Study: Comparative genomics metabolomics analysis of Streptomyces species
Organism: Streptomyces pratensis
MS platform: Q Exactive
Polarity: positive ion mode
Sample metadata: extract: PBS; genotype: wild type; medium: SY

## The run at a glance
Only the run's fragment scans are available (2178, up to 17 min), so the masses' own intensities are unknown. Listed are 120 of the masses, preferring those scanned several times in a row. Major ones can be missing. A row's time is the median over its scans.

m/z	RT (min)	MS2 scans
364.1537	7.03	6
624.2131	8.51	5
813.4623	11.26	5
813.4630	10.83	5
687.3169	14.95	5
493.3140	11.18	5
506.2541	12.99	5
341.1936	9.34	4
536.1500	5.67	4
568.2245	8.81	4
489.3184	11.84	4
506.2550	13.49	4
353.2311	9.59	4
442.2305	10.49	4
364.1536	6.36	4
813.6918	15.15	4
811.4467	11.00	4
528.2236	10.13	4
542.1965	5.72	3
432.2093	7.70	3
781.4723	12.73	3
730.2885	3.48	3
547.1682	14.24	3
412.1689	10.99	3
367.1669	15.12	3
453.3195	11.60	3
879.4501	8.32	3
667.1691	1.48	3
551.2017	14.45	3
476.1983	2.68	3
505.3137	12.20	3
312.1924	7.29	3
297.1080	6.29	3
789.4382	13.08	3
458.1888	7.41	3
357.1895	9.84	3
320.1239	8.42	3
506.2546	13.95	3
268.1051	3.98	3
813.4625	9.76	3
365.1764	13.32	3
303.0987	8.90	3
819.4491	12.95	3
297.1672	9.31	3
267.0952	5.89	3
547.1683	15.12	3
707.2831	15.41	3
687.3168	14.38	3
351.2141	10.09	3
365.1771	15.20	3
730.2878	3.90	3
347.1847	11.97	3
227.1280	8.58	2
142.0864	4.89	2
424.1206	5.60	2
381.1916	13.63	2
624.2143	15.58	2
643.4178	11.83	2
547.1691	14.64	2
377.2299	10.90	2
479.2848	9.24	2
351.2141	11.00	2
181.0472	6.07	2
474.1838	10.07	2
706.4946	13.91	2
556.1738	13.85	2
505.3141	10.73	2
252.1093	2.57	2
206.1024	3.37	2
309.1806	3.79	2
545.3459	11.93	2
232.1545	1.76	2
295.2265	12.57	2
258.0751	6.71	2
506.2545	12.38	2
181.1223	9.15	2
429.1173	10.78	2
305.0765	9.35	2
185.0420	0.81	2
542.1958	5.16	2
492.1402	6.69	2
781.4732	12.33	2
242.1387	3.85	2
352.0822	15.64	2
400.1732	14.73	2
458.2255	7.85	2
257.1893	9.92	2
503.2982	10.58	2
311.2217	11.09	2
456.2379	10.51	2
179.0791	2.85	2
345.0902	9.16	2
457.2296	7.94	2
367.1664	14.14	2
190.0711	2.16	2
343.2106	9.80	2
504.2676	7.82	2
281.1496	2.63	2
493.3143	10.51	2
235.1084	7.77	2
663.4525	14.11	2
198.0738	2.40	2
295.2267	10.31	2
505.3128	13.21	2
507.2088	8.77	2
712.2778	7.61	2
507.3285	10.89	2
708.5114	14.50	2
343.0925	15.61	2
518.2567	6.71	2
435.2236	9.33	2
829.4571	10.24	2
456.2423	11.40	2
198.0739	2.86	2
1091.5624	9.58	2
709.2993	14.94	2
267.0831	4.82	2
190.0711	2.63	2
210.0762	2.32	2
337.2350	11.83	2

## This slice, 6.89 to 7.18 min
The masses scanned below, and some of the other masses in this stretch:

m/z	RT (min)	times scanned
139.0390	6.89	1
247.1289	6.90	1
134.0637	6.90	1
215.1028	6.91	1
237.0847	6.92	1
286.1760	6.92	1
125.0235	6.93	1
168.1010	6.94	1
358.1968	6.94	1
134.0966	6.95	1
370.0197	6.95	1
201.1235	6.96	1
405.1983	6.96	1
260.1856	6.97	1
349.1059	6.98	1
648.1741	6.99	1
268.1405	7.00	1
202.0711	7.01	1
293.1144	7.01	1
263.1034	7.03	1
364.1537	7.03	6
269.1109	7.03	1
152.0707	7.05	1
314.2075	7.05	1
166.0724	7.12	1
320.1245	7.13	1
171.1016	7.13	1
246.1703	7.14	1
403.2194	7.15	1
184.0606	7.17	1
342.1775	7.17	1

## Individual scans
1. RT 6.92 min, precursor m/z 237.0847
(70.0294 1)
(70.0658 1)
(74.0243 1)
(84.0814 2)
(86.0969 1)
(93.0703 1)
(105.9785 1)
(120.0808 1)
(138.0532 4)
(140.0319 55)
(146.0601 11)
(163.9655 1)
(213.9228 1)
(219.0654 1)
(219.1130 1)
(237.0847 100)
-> Likely formula C9H14N2O4 ([M+Na]+, ion C9H14N2NaO4+).
Peak assignments: 237.0847: C9H14N2NaO4+ (precursor) | 146.0601: C9H8NO+ | 140.0319: C4H7NNaO3+ (loss of C5H7NO) | 138.0532: C5H9NNaO2+ (loss of C4H5NO2)
Chance of each structure for C9H14N2O4 [M+Na]+: NC(=O)CCC(=O)N1CCCC1C(=O)O (in silico): 0.12 | none of these: 0.88

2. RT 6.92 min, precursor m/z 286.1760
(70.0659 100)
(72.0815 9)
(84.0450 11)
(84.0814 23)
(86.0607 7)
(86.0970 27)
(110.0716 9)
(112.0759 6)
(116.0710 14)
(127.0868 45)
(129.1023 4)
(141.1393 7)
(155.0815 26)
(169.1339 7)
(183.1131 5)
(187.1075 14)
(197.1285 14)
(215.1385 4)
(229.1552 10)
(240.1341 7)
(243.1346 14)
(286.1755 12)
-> Likely formula C13H23N3O4 ([M+H]+, ion C13H24N3O4+).
Peak assignments: 286.1755: C13H24N3O4+ (precursor) | 243.1346: C11H19N2O4+ (loss of C2H5N) | 240.1341: C11H18N3O3+ (loss of C2H6O) | 229.1552: C11H21N2O3+ (loss of C2H3NO) | 215.1385: C10H19N2O3+ (loss of C3H5NO) | 197.1285: C10H17N2O2+ (loss of C3H7NO2) | 187.1075: C8H15N2O3+ (loss of C5H9NO) | 183.1131: C9H15N2O2+ | 169.1339: C9H17N2O+ | 155.0815: C7H11N2O2+ | 141.1393: C8H17N2+ | 129.1023: C6H13N2O+ | 127.0868: C6H11N2O+ | 116.0710: C5H10NO2+ | 112.0759: C6H10NO+ | 110.0716: C5H8N3+ | 86.0970: C5H12N+ | 86.0607: C4H8NO+ | 84.0814: C5H10N+ | 84.0450: C4H6NO+ | 72.0815: C4H10N+ | 70.0659: C4H8N+
Chance of each structure for C13H23N3O4 [M+H]+: Gly-Pro-Ile, CCC(C)C(NC(=O)C1CCCN1C(=O)CN)C(=O)O: 0.15 | Gly-Pro-Leu, CC(C)CC(NC(=O)C1CCCN1C(=O)CN)C(=O)O: 0.10 | none of these: 0.75

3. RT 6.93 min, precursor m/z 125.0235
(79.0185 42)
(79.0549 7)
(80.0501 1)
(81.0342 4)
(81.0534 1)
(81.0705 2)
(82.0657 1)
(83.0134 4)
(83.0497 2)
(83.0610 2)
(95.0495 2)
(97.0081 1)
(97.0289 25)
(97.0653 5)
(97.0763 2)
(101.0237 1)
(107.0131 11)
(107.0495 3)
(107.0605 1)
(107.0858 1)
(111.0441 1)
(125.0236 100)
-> Likely formula C6H4O3 ([M+H]+, ion C6H5O3+).
Peak assignments: 125.0236: C6H5O3+ (precursor) | 97.0289: C5H5O2+ (loss of CO) | 83.0134: C4H3O2+ (loss of C2H2O) | 81.0342: C5H5O+ (loss of CO2) | 79.0185: C5H3O+ (loss of CH2O2)
Chance of each structure for C6H4O3 [M+H]+: 2,5-Furandicarboxaldehyde, O=Cc1ccc(C=O)o1: 0.12 | 6-oxopyran-3-carbaldehyde, O=Cc1ccc(=O)oc1: 0.04 | 2-(5-oxofuran-2-ylidene)acetaldehyde, O=CC=C1C=CC(=O)O1: 0.04 | 7,8-dioxabicyclo[4.2.0]octa-1,3,5-trien-2-ol, Oc1cccc2ooc12: 0.03 | none of these: 0.77

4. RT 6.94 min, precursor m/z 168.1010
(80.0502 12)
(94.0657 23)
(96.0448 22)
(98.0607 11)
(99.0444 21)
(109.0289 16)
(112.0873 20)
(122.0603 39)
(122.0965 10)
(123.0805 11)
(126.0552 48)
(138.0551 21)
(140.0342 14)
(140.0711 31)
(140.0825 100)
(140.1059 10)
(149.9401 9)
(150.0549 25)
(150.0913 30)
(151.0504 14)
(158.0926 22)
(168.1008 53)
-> The ion is C9H14NO2+.
Peak assignments: 168.1008: C9H14NO2+ (precursor) | 150.0913: C9H12NO+ (loss of H2O) | 140.0711: C7H10NO2+ (loss of C2H4) | 138.0551: C7H8NO2+ (loss of C2H6) | 126.0552: C6H8NO2+ (loss of C3H6) | 123.0805: C8H11O+ (loss of CH3NO) | 122.0965: C8H12N+ (loss of CH2O2) | 122.0603: C7H8NO+ (loss of C2H6O) | 109.0289: C6H5O2+ (loss of C3H9N) | 99.0444: C5H7O2+ (loss of C4H7N) | 98.0607: C5H8NO+ (loss of C4H6O) | 96.0448: C5H6NO+ (loss of C4H8O) | 94.0657: C6H8N+ (loss of C3H6O2) | 80.0502: C5H6N+ (loss of C4H8O2)

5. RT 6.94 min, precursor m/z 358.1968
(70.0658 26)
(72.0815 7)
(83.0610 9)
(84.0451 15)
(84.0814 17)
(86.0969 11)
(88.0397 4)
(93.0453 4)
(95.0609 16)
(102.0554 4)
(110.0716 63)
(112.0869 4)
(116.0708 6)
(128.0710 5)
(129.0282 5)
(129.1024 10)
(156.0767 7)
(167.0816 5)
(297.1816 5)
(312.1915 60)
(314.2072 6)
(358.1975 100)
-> Likely formula C16H27N3O6 ([M+H]+, ion C16H28N3O6+).
Peak assignments: 358.1975: C16H28N3O6+ (precursor) | 314.2072: C15H28N3O4+ (loss of CO2) | 312.1915: C15H26N3O4+ (loss of CH2O2) | 297.1816: C15H25N2O4+ (loss of CH3NO2) | 167.0816: C8H11N2O2+ | 156.0767: C6H10N3O2+ | 129.1024: C6H13N2O+ | 128.0710: C6H10NO2+ | 116.0708: C5H10NO2+ | 112.0869: C5H10N3+ | 110.0716: C5H8N3+ | 102.0554: C4H8NO2+ | 95.0609: C5H7N2+ | 93.0453: C5H5N2+ | 88.0397: C3H6NO2+ | 86.0969: C5H12N+ | 84.0814: C5H10N+ | 84.0451: C4H6NO+ | 83.0610: C4H7N2+ | 72.0815: C4H10N+ | 70.0658: C4H8N+

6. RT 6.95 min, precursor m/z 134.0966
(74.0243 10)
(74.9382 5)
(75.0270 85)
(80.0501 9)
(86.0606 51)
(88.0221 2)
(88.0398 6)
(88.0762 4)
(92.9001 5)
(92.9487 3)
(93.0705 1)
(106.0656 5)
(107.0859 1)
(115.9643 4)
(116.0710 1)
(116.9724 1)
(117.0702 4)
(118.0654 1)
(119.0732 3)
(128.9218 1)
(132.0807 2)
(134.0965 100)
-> Tentative composition C9H12N+. Some main peaks are unassigned, so the spectrum may be mixed.

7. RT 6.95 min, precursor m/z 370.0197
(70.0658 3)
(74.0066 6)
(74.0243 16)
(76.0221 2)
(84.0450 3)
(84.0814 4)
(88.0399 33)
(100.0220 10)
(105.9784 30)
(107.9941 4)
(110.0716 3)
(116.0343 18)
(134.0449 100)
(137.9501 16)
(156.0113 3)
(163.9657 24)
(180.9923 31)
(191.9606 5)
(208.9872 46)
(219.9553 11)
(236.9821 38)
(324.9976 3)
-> Fragments with one fitting formula: 116.0343 C4H6NO3+, 88.0399 C3H6NO2+, 74.0243 C2H4NO2+.

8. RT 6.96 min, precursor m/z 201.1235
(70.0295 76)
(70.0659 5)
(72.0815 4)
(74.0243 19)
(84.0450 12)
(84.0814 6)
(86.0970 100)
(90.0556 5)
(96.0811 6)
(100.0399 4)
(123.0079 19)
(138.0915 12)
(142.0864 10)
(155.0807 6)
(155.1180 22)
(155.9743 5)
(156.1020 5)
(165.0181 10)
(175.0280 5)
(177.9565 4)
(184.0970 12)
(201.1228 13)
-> The ion is C9H17N2O3+. May be an in-source fragment.
Peak assignments: 201.1228: C9H17N2O3+ (precursor) | 184.0970: C9H14NO3+ (loss of NH3) | 156.1020: C8H14NO2+ (loss of CH3NO) | 155.1180: C8H15N2O+ (loss of CH2O2) | 142.0864: C7H12NO2+ (loss of C2H5NO) | 138.0915: C8H12NO+ (loss of CH5NO2) | 100.0399: C4H6NO2+ | 96.0811: C6H10N+ | 90.0556: C3H8NO2+ | 86.0970: C5H12N+ | 84.0814: C5H10N+ | 84.0450: C4H6NO+ | 74.0243: C2H4NO2+ | 70.0659: C4H8N+ | 70.0295: C3H4NO+

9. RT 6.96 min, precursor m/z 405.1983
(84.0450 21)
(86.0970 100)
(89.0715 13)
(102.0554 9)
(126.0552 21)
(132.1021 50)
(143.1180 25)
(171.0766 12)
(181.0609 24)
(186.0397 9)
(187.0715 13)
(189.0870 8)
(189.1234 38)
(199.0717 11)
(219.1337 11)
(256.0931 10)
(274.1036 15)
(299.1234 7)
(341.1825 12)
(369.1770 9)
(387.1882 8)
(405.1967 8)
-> Likely formula C16H28N4O8 ([M+H]+, ion C16H29N4O8+). Class: Polypeptides.
Peak assignments: 405.1967: C16H29N4O8+ (precursor) | 387.1882: C16H27N4O7+ (loss of H2O) | 369.1770: C16H25N4O6+ (loss of 2 H2O) | 341.1825: C15H25N4O5+ (loss of CH2O2 + H2O) | 299.1234: C13H19N2O6+ | 274.1036: C10H16N3O6+ | 256.0931: C10H14N3O5+ | 219.1337: C9H19N2O4+ | 199.0717: C8H11N2O4+ | 189.1234: C8H17N2O3+ | 189.0870: C7H13N2O4+ | 187.0715: C7H11N2O4+ | 186.0397: C7H8NO5+ | 181.0609: C8H9N2O3+ | 171.0766: C7H11N2O3+ | 143.1180: C7H15N2O+ | 132.1021: C6H14NO2+ | 126.0552: C6H8NO2+ | 102.0554: C4H8NO2+ | 89.0715: C3H9N2O+ | 86.0970: C5H12N+ | 84.0450: C4H6NO+

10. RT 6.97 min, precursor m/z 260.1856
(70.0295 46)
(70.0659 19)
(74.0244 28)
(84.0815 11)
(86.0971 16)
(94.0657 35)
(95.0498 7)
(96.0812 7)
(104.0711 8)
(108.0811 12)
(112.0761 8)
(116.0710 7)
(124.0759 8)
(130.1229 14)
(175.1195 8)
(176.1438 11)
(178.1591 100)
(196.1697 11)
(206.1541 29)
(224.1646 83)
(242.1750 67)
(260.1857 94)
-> The ion is C13H26NO4+.
Peak assignments: 260.1857: C13H26NO4+ (precursor) | 242.1750: C13H24NO3+ (loss of H2O) | 224.1646: C13H22NO2+ (loss of 2 H2O) | 206.1541: C13H20NO+ (loss of 3 H2O) | 196.1697: C12H22NO+ (loss of CH2O2 + H2O) | 178.1591: C12H20N+ | 176.1438: C12H18N+ | 130.1229: C7H16NO+ | 124.0759: C7H10NO+ | 116.0710: C5H10NO2+ | 112.0761: C6H10NO+ | 108.0811: C7H10N+ | 104.0711: C4H10NO2+ | 96.0812: C6H10N+ | 95.0498: C6H7O+ | 94.0657: C6H8N+ | 86.0971: C5H12N+ | 84.0815: C5H10N+ | 74.0244: C2H4NO2+ | 70.0659: C4H8N+ | 70.0295: C3H4NO+

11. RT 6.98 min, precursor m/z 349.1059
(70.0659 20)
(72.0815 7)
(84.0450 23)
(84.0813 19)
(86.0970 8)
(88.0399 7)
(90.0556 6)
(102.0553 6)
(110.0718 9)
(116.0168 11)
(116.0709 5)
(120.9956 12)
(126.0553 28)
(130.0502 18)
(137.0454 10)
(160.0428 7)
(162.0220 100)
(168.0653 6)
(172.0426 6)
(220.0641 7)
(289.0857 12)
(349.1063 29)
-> Losses from the precursor: C2H4O2 to 289.0857. Fragments with one fitting formula: 130.0502 C5H8NO3+, 126.0553 C6H8NO2+, 110.0718 C5H8N3+, 102.0553 C4H8NO2+, 90.0556 C3H8NO2+, 88.0399 C3H6NO2+, 86.0970 C5H12N+, 84.0813 C5H10N+, 84.0450 C4H6NO+, 72.0815 C4H10N+. Ranked ion formulas (unconfirmed): C13H21N2O7S+ 0.10.

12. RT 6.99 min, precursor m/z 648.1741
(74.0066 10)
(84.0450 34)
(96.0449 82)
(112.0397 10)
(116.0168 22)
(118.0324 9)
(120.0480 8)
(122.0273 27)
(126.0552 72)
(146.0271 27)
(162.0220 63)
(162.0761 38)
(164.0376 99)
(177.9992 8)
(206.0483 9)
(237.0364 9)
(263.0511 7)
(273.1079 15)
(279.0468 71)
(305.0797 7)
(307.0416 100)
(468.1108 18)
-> Losses from the precursor: C6H12O6 to 468.1108. Fragments with one fitting formula: 126.0552 C6H8NO2+, 112.0397 C5H6NO2+, 96.0449 C5H6NO+, 84.0450 C4H6NO+.

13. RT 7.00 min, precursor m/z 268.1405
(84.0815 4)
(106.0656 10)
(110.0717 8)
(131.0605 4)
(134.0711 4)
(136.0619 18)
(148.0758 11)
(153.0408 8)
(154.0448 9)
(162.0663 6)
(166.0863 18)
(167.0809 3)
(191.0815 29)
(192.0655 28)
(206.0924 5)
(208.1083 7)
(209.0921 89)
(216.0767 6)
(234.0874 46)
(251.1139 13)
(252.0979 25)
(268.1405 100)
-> Ion C11H18N5O3+; neutral C11H17N5O3, RDBE 6; structure open.
Peak assignments: 268.1405: C11H18N5O3+ (precursor) | 251.1139: C11H15N4O3+ (loss of NH3) | 209.0921: C10H13N2O3+ (loss of CH5N3) | 208.1083: C10H14N3O2+ (loss of CH4N2O) | 206.0924: C10H12N3O2+ (loss of CH6N2O) | 191.0815: C10H11N2O2+ (loss of CH7N3O) | 166.0863: C9H12NO2+ | 162.0663: C8H8N3O+ | 153.0408: C5H5N4O2+ | 148.0758: C9H10NO+ | 136.0619: C5H6N5+ | 134.0711: C7H8N3+ | 131.0605: C8H7N2+ | 110.0717: C5H8N3+ | 106.0656: C7H8N+ | 84.0815: C5H10N+

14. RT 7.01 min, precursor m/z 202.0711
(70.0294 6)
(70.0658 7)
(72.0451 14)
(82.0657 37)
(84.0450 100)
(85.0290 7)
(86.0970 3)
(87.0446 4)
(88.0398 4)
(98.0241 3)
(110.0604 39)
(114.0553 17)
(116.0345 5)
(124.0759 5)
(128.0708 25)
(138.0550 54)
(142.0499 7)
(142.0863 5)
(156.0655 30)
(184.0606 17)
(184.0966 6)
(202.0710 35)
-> The ion is C8H12NO5+.
Peak assignments: 202.0710: C8H12NO5+ (precursor) | 184.0606: C8H10NO4+ (loss of H2O) | 156.0655: C7H10NO3+ (loss of CH2O2) | 142.0499: C6H8NO3+ (loss of C2H4O2) | 138.0550: C7H8NO2+ (loss of CH2O2 + H2O) | 128.0708: C6H10NO2+ (loss of C2H2O3) | 124.0759: C7H10NO+ (loss of CH2O4) | 116.0345: C4H6NO3+ (loss of C4H6O2) | 114.0553: C5H8NO2+ (loss of C3H4O3) | 110.0604: C6H8NO+ (loss of C2H4O4) | 87.0446: C4H7O2+ | 85.0290: C4H5O2+ | 84.0450: C4H6NO+ | 82.0657: C5H8N+ | 72.0451: C3H6NO+ | 70.0658: C4H8N+ | 70.0294: C3H4NO+
Chance of each structure for C8H13NO6 [M+H-H2O]+: 2-(1-carboxyethylamino)pentanedioic acid, CC(NC(CCC(=O)O)C(=O)O)C(=O)O: 0.18 | none of these: 0.82

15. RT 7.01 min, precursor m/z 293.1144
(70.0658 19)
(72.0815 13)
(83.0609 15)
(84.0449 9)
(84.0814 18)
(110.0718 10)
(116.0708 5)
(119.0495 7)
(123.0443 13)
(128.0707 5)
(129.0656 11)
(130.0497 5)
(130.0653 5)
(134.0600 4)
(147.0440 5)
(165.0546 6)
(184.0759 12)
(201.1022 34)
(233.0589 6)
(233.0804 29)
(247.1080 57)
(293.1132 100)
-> Likely formula C14H16N2O5 ([M+H]+, ion C14H17N2O5+). Class: Carboxylic acids and derivatives.
Peak assignments: 293.1132: C14H17N2O5+ (precursor) | 247.1080: C13H15N2O3+ (loss of CH2O2) | 233.0804: C13H13O4+ (loss of CH4N2O) | 201.1022: C12H13N2O+ (loss of C2H4O4) | 184.0759: C12H10NO+ | 165.0546: C9H9O3+ | 147.0440: C9H7O2+ | 134.0600: C8H8NO+ | 130.0653: C9H8N+ | 130.0497: C5H8NO3+ | 129.0656: C5H9N2O2+ | 128.0707: C6H10NO2+ | 123.0443: C7H7O2+ | 119.0495: C8H7O+ | 116.0708: C5H10NO2+ | 84.0814: C5H10N+ | 84.0449: C4H6NO+ | 83.0609: C4H7N2+ | 72.0815: C4H10N+ | 70.0658: C4H8N+

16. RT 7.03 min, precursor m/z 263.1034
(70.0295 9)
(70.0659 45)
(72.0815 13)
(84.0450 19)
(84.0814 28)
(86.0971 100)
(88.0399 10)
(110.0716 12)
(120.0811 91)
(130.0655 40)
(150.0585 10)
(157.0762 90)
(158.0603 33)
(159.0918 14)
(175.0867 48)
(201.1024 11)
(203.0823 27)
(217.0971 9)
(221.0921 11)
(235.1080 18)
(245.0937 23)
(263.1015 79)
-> Losses from the precursor: H2O to 245.0937, CO to 235.1080, C2H2O to 221.0921, C2H4O2 to 203.0823. Ranked ion formulas (unconfirmed): C13H15N2O4+ 0.77. Top candidate: [M+H]+ of C13H14N2O4. Under C13H15N2O4+: peaks explained: 235.1080 C12H15N2O3+, 221.0921 C11H13N2O3+, 217.0971 C12H13N2O2+, 203.0823 C11H11N2O2+, 201.1024 C12H13N2O+, 175.0867 C10H11N2O+, 159.0918 C10H11N2+, 158.0603 C10H8NO+, 157.0762 C10H9N2+, 130.0655 C9H8N+, 120.0811 C8H10N+, 88.0399 C3H6NO2+, 84.0814 C5H10N+, 84.0450 C4H6NO+, 72.0815 C4H10N+, 70.0659 C4H8N+, 70.0295 C3H4NO+.

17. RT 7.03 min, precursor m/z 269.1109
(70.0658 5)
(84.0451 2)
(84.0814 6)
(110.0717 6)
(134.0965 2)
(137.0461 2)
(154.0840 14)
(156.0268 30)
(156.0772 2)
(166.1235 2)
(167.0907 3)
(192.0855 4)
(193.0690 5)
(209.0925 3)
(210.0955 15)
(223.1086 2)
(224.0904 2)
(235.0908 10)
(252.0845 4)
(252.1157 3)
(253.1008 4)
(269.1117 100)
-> Tentative composition C10H18N2NaO5+.
Peak assignments: 269.1117: C10H18N2NaO5+ (precursor) | 252.0845: C10H15NNaO5+ (loss of NH3) | 224.0904: C9H15NNaO4+ (loss of CH3NO) | 209.0925: C10H13N2O3+ | 156.0268: C4H7NNaO4+ | 154.0840: C6H13NNaO2+ | 134.0965: C9H12N+ | 84.0814: C5H10N+ | 84.0451: C4H6NO+ | 70.0658: C4H8N+
Chance of each structure for C10H18N2O5 [M+Na]+: aspartylleucine, CC(C)CC(NC(=O)C(N)CC(=O)O)C(=O)O: 0.14 | COC(=O)C(NC(=O)C(N)CC(=O)O)C(C)C: 0.06 | none of these: 0.80

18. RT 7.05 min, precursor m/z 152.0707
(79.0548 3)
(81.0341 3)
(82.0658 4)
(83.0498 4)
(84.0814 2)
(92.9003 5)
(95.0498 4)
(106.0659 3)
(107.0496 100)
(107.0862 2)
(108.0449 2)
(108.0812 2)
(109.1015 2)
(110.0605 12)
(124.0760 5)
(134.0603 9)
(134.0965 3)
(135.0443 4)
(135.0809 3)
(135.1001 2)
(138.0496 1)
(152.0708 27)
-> The ion is C8H10NO2+.
Peak assignments: 152.0708: C8H10NO2+ (precursor) | 134.0603: C8H8NO+ (loss of H2O) | 124.0760: C7H10NO+ (loss of CO) | 110.0605: C6H8NO+ (loss of C2H2O) | 107.0496: C7H7O+ (loss of CH3NO) | 83.0498: C5H7O+ (loss of C3H3NO) | 82.0658: C5H8N+ (loss of C3H2O2)

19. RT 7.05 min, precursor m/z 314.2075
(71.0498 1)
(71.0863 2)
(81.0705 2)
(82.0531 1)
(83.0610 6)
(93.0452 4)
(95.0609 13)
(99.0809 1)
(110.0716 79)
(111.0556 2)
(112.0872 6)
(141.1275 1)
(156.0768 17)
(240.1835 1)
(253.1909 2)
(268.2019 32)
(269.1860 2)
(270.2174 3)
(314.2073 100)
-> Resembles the [M+H]+ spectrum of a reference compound (CCCCCC(CC)NC(Cc1cnc[nH]1)C(=O)O, m/z 268.2020); the precursor differs by +CH2O2. Ion C15H28N3O4+, neutral C15H27N3O4.
Peak assignments: 314.2073: C15H28N3O4+ (precursor) | 270.2174: C14H28N3O2+ (loss of CO2) | 268.2019: C14H26N3O2+ (loss of CH2O2) | 156.0768: C6H10N3O2+ | 112.0872: C5H10N3+ | 110.0716: C5H8N3+ | 95.0609: C5H7N2+ | 93.0452: C5H5N2+ | 83.0610: C4H7N2+ | 71.0863: C5H11+

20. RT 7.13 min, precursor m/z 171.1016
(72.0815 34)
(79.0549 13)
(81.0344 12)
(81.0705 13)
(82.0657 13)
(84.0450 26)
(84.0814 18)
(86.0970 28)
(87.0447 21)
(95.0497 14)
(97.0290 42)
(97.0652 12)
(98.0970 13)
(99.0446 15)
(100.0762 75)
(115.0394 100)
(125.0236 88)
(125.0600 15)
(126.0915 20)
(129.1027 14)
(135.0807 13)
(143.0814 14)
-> Losses from the precursor: 2 H2O to 135.0807, C2H6O to 125.0600, C4H8 to 115.0394. Fragments with one fitting formula: 143.0814 C6H11N2O2+, 129.1027 C6H13N2O+, 126.0915 C7H12NO+, 125.0600 C7H9O2+, 115.0394 C5H7O3+, 100.0762 C5H10NO+, 99.0446 C5H7O2+, 98.0970 C6H12N+, 97.0652 C6H9O+, 97.0290 C5H5O2+, 95.0497 C6H7O+, 87.0447 C4H7O2+, 81.0705 C6H9+, 79.0549 C6H7+.

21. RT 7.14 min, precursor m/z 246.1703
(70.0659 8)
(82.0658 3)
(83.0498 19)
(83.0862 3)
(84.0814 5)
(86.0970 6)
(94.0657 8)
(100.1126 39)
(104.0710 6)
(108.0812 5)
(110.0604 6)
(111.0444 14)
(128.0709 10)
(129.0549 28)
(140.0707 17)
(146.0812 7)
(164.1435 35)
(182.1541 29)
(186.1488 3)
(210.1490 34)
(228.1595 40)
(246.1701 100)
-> The ion is C12H24NO4+.
Peak assignments: 246.1701: C12H24NO4+ (precursor) | 228.1595: C12H22NO3+ (loss of H2O) | 210.1490: C12H20NO2+ (loss of 2 H2O) | 186.1488: C10H20NO2+ (loss of C2H4O2) | 182.1541: C11H20NO+ (loss of CH2O2 + H2O) | 164.1435: C11H18N+ | 146.0812: C6H12NO3+ | 129.0549: C6H9O3+ | 128.0709: C6H10NO2+ | 111.0444: C6H7O2+ | 110.0604: C6H8NO+ | 108.0812: C7H10N+ | 104.0710: C4H10NO2+ | 100.1126: C6H14N+ | 94.0657: C6H8N+ | 86.0970: C5H12N+ | 84.0814: C5H10N+ | 83.0862: C6H11+ | 83.0498: C5H7O+ | 82.0658: C5H8N+ | 70.0659: C4H8N+

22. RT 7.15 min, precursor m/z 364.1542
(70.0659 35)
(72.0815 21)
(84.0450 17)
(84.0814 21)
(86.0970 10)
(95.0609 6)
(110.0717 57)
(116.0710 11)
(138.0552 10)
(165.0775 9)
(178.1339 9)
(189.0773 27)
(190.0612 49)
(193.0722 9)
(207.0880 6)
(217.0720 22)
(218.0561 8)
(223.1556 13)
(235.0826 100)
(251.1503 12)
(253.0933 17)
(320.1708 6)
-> The ion is C14H26N3O6S+. A better scan would help confirm this.
Peak assignments: 251.1503: C11H23O6+ | 217.0720: C9H13O6+ | 190.0612: C9H8N3O2+ | 178.1339: C10H16N3+ | 138.0552: C7H8NO2+ | 116.0710: C5H10NO2+ | 110.0717: C5H8N3+ | 95.0609: C5H7N2+ | 86.0970: C5H12N+ | 84.0814: C5H10N+ | 84.0450: C4H6NO+ | 72.0815: C4H10N+ | 70.0659: C4H8N+

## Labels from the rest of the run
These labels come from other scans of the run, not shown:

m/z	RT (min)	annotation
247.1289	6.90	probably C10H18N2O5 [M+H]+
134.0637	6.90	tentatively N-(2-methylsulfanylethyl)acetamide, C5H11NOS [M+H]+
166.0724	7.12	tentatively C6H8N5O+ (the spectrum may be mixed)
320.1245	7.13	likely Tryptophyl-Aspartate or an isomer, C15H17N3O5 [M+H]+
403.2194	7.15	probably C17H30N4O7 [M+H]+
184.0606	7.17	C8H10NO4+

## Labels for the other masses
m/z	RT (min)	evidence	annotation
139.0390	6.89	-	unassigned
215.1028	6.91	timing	probably [M+H]+ of the molecule that gives 237.0847 (C9H14N2O4)
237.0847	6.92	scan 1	probably C9H14N2O4 [M+Na]+
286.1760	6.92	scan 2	probably C13H23N3O4 [M+H]+
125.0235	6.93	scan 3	probably C6H4O3 [M+H]+
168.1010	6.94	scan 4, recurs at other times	C9H14NO2+ (perhaps background, or a peak's tail)
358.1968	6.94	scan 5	probably C16H27N3O6 [M+H]+
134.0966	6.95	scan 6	tentatively C9H12N+ (the spectrum may be mixed)
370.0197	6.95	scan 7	unassigned
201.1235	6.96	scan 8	C9H17N2O3+
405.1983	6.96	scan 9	probably C16H28N4O8 [M+H]+
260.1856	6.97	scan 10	C13H26NO4+
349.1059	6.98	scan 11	unassigned
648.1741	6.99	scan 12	unassigned
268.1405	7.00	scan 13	C11H18N5O3+
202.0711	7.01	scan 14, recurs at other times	C8H12NO5+ (perhaps background, or a peak's tail)
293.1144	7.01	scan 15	probably C14H16N2O5 [M+H]+
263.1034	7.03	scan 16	unassigned
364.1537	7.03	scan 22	probably C14H26N3O6S+
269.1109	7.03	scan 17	tentatively C10H18N2NaO5+
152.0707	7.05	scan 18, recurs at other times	C8H10NO2+ (perhaps background, or a peak's tail)
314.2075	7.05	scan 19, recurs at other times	probably C15H27N3O4 [M+H]+ (perhaps background, or a peak's tail)
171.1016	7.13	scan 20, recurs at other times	unassigned (perhaps background, or a peak's tail)
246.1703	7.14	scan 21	C12H24NO4+
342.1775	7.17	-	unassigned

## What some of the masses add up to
- At 6.92 min, 2 masses probably come from one molecule, C9H14N2O4: 237.0847 [M+Na]+ and 215.1028 [M+H]+.